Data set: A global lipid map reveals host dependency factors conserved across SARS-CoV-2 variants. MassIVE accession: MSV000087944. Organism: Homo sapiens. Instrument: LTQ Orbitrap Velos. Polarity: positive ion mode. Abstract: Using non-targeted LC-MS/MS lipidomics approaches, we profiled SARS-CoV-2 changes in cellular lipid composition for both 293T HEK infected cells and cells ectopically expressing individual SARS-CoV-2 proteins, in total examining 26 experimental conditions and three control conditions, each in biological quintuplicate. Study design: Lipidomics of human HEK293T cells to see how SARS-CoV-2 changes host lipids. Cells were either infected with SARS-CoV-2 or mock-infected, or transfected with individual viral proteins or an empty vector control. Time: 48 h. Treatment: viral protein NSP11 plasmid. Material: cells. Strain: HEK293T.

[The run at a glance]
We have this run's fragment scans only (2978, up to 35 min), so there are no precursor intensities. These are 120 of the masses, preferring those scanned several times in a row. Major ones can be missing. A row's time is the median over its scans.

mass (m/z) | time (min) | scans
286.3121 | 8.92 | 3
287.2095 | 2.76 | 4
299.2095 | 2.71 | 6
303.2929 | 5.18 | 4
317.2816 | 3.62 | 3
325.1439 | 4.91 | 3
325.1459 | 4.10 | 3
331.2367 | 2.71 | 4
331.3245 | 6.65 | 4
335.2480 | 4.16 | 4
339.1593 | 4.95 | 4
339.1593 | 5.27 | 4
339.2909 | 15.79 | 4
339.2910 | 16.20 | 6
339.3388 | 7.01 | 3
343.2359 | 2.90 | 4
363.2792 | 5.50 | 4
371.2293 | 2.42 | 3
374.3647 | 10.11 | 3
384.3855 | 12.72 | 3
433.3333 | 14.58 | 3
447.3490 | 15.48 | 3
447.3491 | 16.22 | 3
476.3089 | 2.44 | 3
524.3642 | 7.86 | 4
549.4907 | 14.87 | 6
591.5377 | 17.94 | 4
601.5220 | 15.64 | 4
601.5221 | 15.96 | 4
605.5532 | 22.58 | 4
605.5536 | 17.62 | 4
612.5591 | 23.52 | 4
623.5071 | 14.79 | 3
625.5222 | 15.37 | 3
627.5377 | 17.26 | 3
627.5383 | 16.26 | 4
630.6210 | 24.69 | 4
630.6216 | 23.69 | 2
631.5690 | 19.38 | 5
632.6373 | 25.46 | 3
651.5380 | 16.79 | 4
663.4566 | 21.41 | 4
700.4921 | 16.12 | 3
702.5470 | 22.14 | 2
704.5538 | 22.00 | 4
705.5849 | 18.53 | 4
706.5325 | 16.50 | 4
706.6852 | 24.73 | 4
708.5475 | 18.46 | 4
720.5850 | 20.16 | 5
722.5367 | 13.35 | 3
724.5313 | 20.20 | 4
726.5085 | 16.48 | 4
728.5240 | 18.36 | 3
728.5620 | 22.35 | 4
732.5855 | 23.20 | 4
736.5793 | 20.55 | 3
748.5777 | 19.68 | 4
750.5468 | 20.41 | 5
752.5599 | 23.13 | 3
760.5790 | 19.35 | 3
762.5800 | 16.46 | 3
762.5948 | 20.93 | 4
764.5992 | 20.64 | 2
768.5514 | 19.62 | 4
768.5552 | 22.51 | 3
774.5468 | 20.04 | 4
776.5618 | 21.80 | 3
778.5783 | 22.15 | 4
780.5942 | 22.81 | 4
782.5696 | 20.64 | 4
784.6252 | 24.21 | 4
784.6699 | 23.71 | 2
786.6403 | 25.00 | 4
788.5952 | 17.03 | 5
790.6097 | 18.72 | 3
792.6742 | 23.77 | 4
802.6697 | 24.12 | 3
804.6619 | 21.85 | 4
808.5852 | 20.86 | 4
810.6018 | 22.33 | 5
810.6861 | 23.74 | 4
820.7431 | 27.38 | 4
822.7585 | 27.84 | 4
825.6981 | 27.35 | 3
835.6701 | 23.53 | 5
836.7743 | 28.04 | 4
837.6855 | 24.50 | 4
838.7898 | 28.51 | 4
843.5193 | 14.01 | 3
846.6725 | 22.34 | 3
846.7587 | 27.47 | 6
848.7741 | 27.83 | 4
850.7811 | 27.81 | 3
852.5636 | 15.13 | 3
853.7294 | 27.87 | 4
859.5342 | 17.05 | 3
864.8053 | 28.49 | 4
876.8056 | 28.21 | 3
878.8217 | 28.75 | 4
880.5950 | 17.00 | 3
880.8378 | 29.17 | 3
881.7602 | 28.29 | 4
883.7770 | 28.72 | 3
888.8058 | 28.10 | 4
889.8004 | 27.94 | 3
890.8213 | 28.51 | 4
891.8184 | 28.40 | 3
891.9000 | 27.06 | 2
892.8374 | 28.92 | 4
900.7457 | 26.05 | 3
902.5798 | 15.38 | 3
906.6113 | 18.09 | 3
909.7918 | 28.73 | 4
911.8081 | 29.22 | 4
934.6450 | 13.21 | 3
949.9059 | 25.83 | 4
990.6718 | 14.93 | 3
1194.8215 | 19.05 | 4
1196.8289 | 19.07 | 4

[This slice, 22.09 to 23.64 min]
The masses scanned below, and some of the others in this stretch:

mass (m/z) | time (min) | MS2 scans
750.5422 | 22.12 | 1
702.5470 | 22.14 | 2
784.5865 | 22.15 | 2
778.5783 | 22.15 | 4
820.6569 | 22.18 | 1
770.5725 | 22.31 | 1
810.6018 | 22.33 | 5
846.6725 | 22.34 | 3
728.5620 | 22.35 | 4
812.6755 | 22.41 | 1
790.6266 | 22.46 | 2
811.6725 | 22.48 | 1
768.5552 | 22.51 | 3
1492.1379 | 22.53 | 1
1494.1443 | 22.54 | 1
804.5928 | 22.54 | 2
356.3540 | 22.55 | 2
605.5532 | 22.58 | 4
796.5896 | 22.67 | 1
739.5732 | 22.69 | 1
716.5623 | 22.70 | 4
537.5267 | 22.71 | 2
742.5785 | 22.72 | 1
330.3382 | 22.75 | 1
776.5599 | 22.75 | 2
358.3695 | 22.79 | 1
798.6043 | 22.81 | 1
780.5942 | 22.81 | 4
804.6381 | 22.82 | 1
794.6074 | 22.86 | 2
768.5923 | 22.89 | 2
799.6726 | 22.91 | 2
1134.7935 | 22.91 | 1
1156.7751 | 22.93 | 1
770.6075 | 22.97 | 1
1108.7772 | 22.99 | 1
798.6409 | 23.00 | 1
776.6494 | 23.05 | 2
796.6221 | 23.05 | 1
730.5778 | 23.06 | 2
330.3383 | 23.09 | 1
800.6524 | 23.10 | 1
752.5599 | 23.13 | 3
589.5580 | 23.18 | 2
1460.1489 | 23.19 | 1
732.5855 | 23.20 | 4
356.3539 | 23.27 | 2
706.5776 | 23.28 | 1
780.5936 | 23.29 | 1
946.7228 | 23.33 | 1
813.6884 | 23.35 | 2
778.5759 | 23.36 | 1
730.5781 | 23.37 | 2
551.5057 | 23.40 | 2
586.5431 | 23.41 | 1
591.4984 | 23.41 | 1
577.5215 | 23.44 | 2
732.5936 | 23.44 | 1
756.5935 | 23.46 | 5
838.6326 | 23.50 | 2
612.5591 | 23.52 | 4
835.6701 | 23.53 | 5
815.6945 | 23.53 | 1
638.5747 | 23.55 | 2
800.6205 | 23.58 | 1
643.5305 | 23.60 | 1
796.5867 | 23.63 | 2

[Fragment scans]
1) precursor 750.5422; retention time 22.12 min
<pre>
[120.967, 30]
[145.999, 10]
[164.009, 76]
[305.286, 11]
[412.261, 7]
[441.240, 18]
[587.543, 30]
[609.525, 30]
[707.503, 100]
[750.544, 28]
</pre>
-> Ranked ion formulas (unconfirmed): C41H78NNaO7P+, score 0.08. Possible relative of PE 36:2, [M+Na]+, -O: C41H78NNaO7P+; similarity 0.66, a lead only.

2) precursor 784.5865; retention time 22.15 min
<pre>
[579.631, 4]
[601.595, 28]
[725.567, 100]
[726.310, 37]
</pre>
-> Ion formula probably C42H84NNaO8P+. This scan alone may not settle the call.

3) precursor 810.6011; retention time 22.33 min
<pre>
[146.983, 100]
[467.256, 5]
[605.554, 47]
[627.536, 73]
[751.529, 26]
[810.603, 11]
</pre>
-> The ion is C44H86NNaO8P+. This scan alone may not settle the call. Confidence 0.91.
Peak assignments: 810.603 = C44H86NNaO8P+ precursor | 751.529 = C41H77NaO8P+ (loss of C3H9N) | 627.536 = C39H72NaO4+ (loss of C5H14NO4P) | 605.554 = C39H73O4+ | 467.256 = C23H41NaO6P+ | 146.983 = C2H5NaO4P+

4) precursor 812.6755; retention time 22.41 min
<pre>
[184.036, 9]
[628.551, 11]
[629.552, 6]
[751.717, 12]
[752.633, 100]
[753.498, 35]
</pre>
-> Ion formula probably C47H92N2O6P+. What was isolated is the M+1 isotope of that ion.

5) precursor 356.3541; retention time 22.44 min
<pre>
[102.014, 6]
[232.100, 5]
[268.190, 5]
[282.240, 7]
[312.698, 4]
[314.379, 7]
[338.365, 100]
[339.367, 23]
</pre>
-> The ion is C22H46NO2+. Much of the strong signal is not assigned to this ion.

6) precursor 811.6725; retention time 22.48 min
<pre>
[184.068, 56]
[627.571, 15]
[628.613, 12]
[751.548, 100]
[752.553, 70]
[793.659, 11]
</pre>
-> Ion formula probably C47H92N2O6P+. This scan alone may not settle the call. Much of the strong signal is not assigned to this ion.

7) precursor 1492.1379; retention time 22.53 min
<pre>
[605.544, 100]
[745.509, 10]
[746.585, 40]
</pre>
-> Ion formula probably C82H161N2O16P2+. Another ion of the same compound would help confirm this. Much of the strong signal is not assigned to this ion.

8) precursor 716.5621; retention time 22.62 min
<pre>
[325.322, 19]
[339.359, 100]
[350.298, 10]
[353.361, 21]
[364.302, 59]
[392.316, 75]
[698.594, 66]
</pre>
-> The ion is C40H79NO7P+. This scan alone may not settle the call. Much of the strong signal is not assigned to this ion.

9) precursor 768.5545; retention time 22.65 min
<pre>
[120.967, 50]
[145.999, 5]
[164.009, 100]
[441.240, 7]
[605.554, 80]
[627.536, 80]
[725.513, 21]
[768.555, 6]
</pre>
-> [M+Na]+ of PE 36:1, C41H80NO8P. Confidence 0.97.
Peak assignments: 768.555 = C41H80NNaO8P+ precursor | 725.513 = C39H75NaO8P+ (loss of C2H5N) | 627.536 = C39H72NaO4+ (loss of C2H8NO4P) | 605.554 = C39H73O4+ (loss of C2H7NNaO4P) | 441.240 = C21H39NaO6P+ | 164.009 = C2H8NNaO4P+ | 145.999 = C2H6NNaO3P+

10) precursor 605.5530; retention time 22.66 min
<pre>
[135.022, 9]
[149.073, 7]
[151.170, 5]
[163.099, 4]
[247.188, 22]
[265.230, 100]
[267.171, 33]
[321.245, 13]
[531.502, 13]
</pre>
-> The ion is C39H73O4+. This scan alone may not settle the call. Much of the strong signal is not assigned to this ion.

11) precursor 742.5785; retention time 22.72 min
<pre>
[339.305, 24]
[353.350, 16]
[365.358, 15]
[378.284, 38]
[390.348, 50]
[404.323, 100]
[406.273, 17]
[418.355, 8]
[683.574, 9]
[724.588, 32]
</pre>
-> Ion formula probably C42H81NO7P+. This scan alone may not settle the call.

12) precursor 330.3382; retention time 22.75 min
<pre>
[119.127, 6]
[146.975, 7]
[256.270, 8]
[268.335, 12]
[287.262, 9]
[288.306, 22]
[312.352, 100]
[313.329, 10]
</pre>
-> Ion formula probably C20H44NO2+. Much of the strong signal is not assigned to this ion.

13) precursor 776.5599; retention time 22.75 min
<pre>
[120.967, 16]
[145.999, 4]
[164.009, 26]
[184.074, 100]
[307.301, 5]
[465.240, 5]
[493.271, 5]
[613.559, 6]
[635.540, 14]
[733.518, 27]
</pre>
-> Ion formula probably C43H80NNaO7P+. Confidence 0.54.
Peak assignments: 733.518 = C41H75NaO7P+ (loss of C2H5N) | 635.540 = C41H72NaO3+ (loss of C2H8NO4P) | 613.559 = C41H73O3+ (loss of C2H7NNaO4P) | 493.271 = C25H43NaO6P+ | 465.240 = C23H39NaO6P+ | 307.301 = C21H39O+ | 164.009 = C2H8NNaO4P+ | 145.999 = C2H6NNaO3P+

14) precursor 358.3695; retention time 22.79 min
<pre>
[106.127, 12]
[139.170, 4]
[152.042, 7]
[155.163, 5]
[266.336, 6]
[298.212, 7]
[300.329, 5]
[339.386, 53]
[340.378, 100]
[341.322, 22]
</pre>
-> Ion formula probably C22H48NO2+. Much of the strong signal is not assigned to this ion.

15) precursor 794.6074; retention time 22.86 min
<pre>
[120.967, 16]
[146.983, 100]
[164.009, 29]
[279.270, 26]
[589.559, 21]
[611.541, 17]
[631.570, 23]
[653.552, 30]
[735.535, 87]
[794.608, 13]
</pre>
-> Tentatively the lipid PC O-36:2 (C44H86NO7P, [M+Na]+). Confidence 0.63.
Peak assignments: 794.608 = C44H86NNaO7P+ precursor | 735.535 = C41H77NaO7P+ (loss of C3H9N) | 631.570 = C41H75O4+ | 589.559 = C39H73O3+ | 279.270 = C19H35O+ | 164.009 = C2H8NNaO4P+ | 146.983 = C2H5NaO4P+

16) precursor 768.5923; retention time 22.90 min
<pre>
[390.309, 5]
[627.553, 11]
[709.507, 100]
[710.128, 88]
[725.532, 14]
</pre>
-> Ion formula probably C42H84NNaO7P+. This scan alone may not settle the call.

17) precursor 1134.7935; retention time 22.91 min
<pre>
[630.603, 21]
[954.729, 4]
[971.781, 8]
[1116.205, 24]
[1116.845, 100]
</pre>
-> Ion formula probably C60H112NO18+. This scan alone may not settle the call. Much of the strong signal is not assigned to this ion.

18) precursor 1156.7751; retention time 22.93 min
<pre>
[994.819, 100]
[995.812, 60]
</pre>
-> Ion formula probably C60H111NNaO18+. Another ion of the same compound would help confirm this.

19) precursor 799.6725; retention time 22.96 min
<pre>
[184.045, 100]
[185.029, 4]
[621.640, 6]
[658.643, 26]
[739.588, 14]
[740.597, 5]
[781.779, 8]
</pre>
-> Tentatively the lipid PE-Cer 44:1;O3 (C46H93N2O7P, [M+H-H2O]+). Confidence 0.51.
Peak assignments: 740.597 = C43H83NO6P+ (loss of C3H9N)

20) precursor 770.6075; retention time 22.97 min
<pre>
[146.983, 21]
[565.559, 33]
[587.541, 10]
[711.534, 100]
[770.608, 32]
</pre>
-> C42H86NNaO7P+; most likely C42H86NO7P as [M+Na]+. No structure assigned. Confidence 0.87. Class: Glycerophospholipids.
Peak assignments: 770.608 = C42H86NNaO7P+ precursor | 711.534 = C39H77NaO7P+ (loss of C3H9N) | 587.541 = C37H72NaO3+ (loss of C5H14NO4P) | 565.559 = C37H73O3+ | 146.983 = C2H5NaO4P+

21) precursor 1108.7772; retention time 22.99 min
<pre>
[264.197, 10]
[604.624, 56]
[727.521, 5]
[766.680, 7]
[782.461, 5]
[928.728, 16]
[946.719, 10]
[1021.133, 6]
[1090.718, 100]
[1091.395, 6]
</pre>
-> Ion formula probably C58H110NO18+. Much of the strong signal is not assigned to this ion.

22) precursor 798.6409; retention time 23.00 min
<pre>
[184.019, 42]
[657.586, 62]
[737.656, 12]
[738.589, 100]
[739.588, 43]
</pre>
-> Ion formula probably C46H89NO7P+. This scan alone may not settle the call.

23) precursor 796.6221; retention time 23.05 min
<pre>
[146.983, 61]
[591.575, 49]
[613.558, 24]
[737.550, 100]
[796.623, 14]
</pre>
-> Ion formula probably C44H88NNaO7P+. Confidence 0.80. Class: Glycerophospholipids.
Peak assignments: 796.623 = C44H88NNaO7P+ precursor | 737.550 = C41H79NaO7P+ (loss of C3H9N) | 591.575 = C39H75O3+ | 146.983 = C2H5NaO4P+

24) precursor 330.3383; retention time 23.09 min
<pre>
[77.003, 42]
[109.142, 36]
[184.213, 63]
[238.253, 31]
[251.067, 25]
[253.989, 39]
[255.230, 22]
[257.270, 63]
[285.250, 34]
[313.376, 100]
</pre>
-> The ion is C20H44NO2+. Much of the strong signal is not assigned to this ion.

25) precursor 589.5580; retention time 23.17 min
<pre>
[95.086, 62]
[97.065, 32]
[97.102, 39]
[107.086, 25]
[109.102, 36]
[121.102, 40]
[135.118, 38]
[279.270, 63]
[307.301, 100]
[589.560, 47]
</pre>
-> The ion is C39H73O3+. Confidence 0.99.
Peak assignments: 589.560 = C39H73O3+ precursor | 307.301 = C21H39O+ | 279.270 = C19H35O+ | 135.118 = C10H15+ | 121.102 = C9H13+ | 109.102 = C8H13+ | 107.086 = C8H11+ | 97.102 = C7H13+ | 97.065 = C6H9O+ | 95.086 = C7H11+

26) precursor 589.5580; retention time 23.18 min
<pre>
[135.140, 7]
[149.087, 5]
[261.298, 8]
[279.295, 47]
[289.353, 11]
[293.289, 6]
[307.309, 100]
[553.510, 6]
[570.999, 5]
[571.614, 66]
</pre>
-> Ion formula probably C39H73O3+. This scan alone may not settle the call. Much of the strong signal is not assigned to this ion.

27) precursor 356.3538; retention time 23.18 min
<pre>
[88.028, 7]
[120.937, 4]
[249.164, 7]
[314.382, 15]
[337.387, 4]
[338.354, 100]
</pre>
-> Ion formula probably C22H46NO2+. Much of the strong signal is not assigned to this ion.

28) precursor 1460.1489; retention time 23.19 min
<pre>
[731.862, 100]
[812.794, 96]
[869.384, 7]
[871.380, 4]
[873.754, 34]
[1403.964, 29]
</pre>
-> Ion formula probably C82H161N2O14P2+. Another ion of the same compound would help confirm this. Much of the strong signal is not assigned to this ion.

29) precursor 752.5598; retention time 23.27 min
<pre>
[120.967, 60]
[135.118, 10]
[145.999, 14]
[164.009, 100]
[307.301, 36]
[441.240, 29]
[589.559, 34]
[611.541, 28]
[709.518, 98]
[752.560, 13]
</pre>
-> C41H80NNaO7P+; most likely C41H80NO7P as [M+Na]+. No structure assigned. Confidence 0.82. Class: Glycerophospholipids. This scan alone may not settle the call.
Peak assignments: 752.560 = C41H80NNaO7P+ precursor | 709.518 = C39H75NaO7P+ (loss of C2H5N) | 611.541 = C39H72NaO3+ (loss of C2H8NO4P) | 589.559 = C39H73O3+ (loss of C2H7NNaO4P) | 441.240 = C21H39NaO6P+ | 307.301 = C21H39O+ | 164.009 = C2H8NNaO4P+ | 145.999 = C2H6NNaO3P+ | 135.118 = C10H15+

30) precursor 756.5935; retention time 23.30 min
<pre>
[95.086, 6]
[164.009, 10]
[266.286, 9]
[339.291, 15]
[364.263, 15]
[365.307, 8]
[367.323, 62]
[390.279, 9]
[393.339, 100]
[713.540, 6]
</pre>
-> The ion is C43H83NO7P+. Confidence 0.98. Class: Glycerophospholipids.
Peak assignments: 393.339 = C25H45O3+ | 390.279 = C20H41NO4P+ | 367.323 = C23H43O3+ | 365.307 = C23H41O3+ | 364.263 = C18H39NO4P+ | 339.291 = C21H39O3+ | 266.286 = C18H36N+ | 95.086 = C7H11+

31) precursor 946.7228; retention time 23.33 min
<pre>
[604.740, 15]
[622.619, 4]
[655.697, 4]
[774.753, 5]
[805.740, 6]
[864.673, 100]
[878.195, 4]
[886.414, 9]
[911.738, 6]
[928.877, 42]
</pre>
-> Ion formula probably C52H100NO13+. This scan alone may not settle the call. Confidence 0.73.
Peak assignments: 864.673 = C51H92O10+•

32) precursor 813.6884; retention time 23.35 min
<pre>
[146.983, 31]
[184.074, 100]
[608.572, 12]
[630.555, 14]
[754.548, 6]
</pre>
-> [M+H]+ of SM 42:2;O2, C47H93N2O6P. Confidence 0.93.
Peak assignments: 184.074 = C5H15NO4P+

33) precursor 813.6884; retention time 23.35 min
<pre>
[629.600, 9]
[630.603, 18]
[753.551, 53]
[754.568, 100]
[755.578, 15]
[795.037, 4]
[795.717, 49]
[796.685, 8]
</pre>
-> The ion is C47H94N2O6P+. This scan alone may not settle the call. Much of the strong signal is not assigned to this ion.

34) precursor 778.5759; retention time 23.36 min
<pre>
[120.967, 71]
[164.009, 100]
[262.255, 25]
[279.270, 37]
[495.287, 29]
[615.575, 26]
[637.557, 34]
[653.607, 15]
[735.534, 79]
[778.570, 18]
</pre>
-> C43H82NNaO7P+; most likely C43H82NO7P as [M+Na]+. No structure assigned. Confidence 0.78. Class: Glycerophospholipids.
Peak assignments: 778.570 = C43H82NNaO7P+ precursor | 735.534 = C41H77NaO7P+ (loss of C2H5N) | 615.575 = C41H75O3+ (loss of C2H7NNaO4P) | 495.287 = C25H45NaO6P+ | 279.270 = C19H35O+ | 262.255 = C18H32N+ | 164.009 = C2H8NNaO4P+

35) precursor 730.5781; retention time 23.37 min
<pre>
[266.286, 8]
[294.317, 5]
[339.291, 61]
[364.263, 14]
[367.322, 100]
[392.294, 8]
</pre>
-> The ion is C41H81NO7P+. Confidence 0.99.
Peak assignments: 392.294 = C20H43NO4P+ | 367.322 = C23H43O3+ | 364.263 = C18H39NO4P+ | 339.291 = C21H39O3+ | 294.317 = C20H40N+ | 266.286 = C18H36N+

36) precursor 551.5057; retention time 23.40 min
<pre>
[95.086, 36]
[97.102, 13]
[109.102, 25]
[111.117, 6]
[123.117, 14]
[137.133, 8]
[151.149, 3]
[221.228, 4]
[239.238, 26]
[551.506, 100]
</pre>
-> The ion is C35H67O4+. Confidence 1.00. Class: Glycerolipids.
Peak assignments: 551.506 = C35H67O4+ precursor | 239.238 = C16H31O+ | 221.228 = C16H29+ | 151.149 = C11H19+ | 137.133 = C10H17+ | 123.117 = C9H15+ | 111.117 = C8H15+ | 109.102 = C8H13+ | 97.102 = C7H13+ | 95.086 = C7H11+

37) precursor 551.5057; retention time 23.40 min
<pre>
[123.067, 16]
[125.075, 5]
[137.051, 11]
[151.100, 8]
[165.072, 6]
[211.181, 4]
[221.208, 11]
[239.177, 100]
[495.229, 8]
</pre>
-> Ion formula probably C35H67O4+. This scan alone may not settle the call. Much of the strong signal is not assigned to this ion.

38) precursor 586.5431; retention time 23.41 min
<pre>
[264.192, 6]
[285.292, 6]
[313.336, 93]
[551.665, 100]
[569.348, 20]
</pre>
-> Ion formula probably C35H72NO5+. This scan alone may not settle the call. Much of the strong signal is not assigned to this ion.

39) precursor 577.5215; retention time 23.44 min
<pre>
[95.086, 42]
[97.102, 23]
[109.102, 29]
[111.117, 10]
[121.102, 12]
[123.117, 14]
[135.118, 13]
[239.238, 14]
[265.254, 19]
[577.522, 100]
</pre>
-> The ion is C37H69O4+. Confidence 1.00. Class: Glycerolipids.
Peak assignments: 577.522 = C37H69O4+ precursor | 265.254 = C18H33O+ | 239.238 = C16H31O+ | 135.118 = C10H15+ | 123.117 = C9H15+ | 121.102 = C9H13+ | 111.117 = C8H15+ | 109.102 = C8H13+ | 97.102 = C7H13+ | 95.086 = C7H11+

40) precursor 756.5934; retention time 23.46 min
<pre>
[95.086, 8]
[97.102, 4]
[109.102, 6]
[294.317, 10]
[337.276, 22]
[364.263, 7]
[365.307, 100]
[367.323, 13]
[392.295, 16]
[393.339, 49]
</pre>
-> The ion is C43H83NO7P+. Confidence 1.00. Class: Glycerophospholipids.
Peak assignments: 393.339 = C25H45O3+ | 392.295 = C20H43NO4P+ | 367.323 = C23H43O3+ | 365.307 = C23H41O3+ | 364.263 = C18H39NO4P+ | 337.276 = C21H37O3+ | 294.317 = C20H40N+ | 109.102 = C8H13+ | 97.102 = C7H13+ | 95.086 = C7H11+

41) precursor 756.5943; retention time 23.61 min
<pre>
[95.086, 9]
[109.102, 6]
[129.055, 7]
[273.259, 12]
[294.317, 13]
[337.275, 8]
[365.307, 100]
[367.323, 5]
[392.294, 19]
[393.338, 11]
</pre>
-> The ion is C43H83NO7P+. Confidence 1.00. Class: Glycerophospholipids.
Peak assignments: 393.338 = C25H45O3+ | 392.294 = C20H43NO4P+ | 367.323 = C23H43O3+ | 365.307 = C23H41O3+ | 337.275 = C21H37O3+ | 294.317 = C20H40N+ | 273.259 = C20H33+ | 129.055 = C6H9O3+ | 109.102 = C8H13+ | 95.086 = C7H11+

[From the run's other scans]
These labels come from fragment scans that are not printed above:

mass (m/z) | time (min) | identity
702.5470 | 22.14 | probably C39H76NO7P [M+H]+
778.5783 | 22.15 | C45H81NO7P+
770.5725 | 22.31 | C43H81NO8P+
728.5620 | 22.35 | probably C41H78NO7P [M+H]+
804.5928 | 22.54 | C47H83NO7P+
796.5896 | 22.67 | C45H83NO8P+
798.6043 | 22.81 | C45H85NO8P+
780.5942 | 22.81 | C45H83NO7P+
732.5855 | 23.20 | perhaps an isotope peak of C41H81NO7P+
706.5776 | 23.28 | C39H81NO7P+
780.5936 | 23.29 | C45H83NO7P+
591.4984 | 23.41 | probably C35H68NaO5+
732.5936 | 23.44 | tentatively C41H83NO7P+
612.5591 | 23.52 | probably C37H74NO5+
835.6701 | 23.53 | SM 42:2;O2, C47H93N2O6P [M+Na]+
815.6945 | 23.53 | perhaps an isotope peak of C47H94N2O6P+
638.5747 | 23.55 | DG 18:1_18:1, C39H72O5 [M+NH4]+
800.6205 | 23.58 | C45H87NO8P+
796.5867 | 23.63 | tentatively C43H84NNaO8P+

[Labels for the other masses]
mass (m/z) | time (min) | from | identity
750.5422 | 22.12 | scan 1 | unknown
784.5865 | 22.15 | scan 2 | tentatively C42H84NNaO8P+
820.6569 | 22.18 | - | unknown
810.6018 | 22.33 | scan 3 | probably C44H86NNaO8P+
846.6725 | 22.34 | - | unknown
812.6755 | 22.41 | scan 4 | perhaps an isotope peak of C47H92N2O6P+
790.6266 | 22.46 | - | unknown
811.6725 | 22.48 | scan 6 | tentatively C47H92N2O6P+ (the spectrum may be mixed)
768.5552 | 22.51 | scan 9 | PE 36:1, C41H80NO8P [M+Na]+
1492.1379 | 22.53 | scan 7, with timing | probably [2M+H]+ of the molecule that gives 768.5552 (PE 36:1)
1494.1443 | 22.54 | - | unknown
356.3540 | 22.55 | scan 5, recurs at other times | probably C22H46NO2+ (the spectrum may be mixed) (perhaps background, or a peak's tail)
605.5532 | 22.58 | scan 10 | probably C39H73O4+ (the spectrum may be mixed)
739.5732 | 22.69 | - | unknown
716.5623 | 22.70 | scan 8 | probably C40H79NO7P+ (the spectrum may be mixed)
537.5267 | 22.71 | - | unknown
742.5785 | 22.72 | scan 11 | tentatively C42H81NO7P+
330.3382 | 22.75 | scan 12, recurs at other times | tentatively C20H44NO2+ (the spectrum may be mixed) (perhaps background, or a peak's tail)
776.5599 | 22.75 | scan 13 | tentatively C43H80NNaO7P+
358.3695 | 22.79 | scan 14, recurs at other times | tentatively C22H48NO2+ (the spectrum may be mixed) (perhaps background, or a peak's tail)
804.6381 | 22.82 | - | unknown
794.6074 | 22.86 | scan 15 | tentatively PC O-36:2, C44H86NO7P [M+Na]+
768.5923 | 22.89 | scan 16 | tentatively C42H84NNaO7P+
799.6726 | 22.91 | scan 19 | tentatively PE-Cer 44:1;O3, C46H93N2O7P [M+H-H2O]+
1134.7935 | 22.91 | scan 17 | tentatively C60H112NO18+ (the spectrum may be mixed)
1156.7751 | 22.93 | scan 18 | tentatively C60H111NNaO18+
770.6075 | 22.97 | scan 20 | probably C42H86NO7P [M+Na]+
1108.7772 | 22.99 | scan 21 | tentatively C58H110NO18+ (the spectrum may be mixed)
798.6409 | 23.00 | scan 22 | tentatively C46H89NO7P+
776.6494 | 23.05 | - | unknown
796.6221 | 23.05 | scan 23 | tentatively C44H88NNaO7P+
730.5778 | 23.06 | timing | probably [M+H]+ of the molecule that gives 752.5599 (C41H80NO7P)
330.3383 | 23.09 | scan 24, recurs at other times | probably C20H44NO2+ (the spectrum may be mixed) (perhaps background, or a peak's tail)
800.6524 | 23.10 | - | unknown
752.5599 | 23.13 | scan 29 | probably C41H80NO7P [M+Na]+
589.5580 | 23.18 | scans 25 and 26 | C39H73O3+
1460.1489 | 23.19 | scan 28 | tentatively C82H161N2O14P2+ (the spectrum may be mixed)
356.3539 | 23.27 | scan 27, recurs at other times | tentatively C22H46NO2+ (the spectrum may be mixed) (perhaps background, or a peak's tail)
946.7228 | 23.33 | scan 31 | tentatively C52H100NO13+
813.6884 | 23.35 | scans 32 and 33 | SM 42:2;O2, C47H93N2O6P [M+H]+
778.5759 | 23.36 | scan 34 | probably C43H82NO7P [M+Na]+
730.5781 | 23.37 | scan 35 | C41H81NO7P+
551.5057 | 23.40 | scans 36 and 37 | C35H67O4+
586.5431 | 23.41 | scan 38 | tentatively C35H72NO5+ (the spectrum may be mixed)
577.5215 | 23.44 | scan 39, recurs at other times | C37H69O4+ (perhaps background, or a peak's tail)
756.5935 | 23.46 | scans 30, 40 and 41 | C43H83NO7P+
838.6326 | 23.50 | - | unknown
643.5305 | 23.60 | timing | probably [M+Na]+ of the molecule that gives 638.5747 (DG 18:1_18:1)

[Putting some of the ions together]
- At 22.51 min, 2 masses probably come from one molecule, PE 36:1 (C41H80NO8P): 768.5552 [M+Na]+ and 1492.1379 [2M+H]+.
- At 23.13 min, 2 masses probably come from one molecule, C41H80NO7P: 752.5599 [M+Na]+ and 730.5778 [M+H]+.
- At 23.55 min, 2 masses probably come from one molecule, DG 18:1_18:1 (C39H72O5): 638.5747 [M+NH4]+ and 643.5305 [M+Na]+.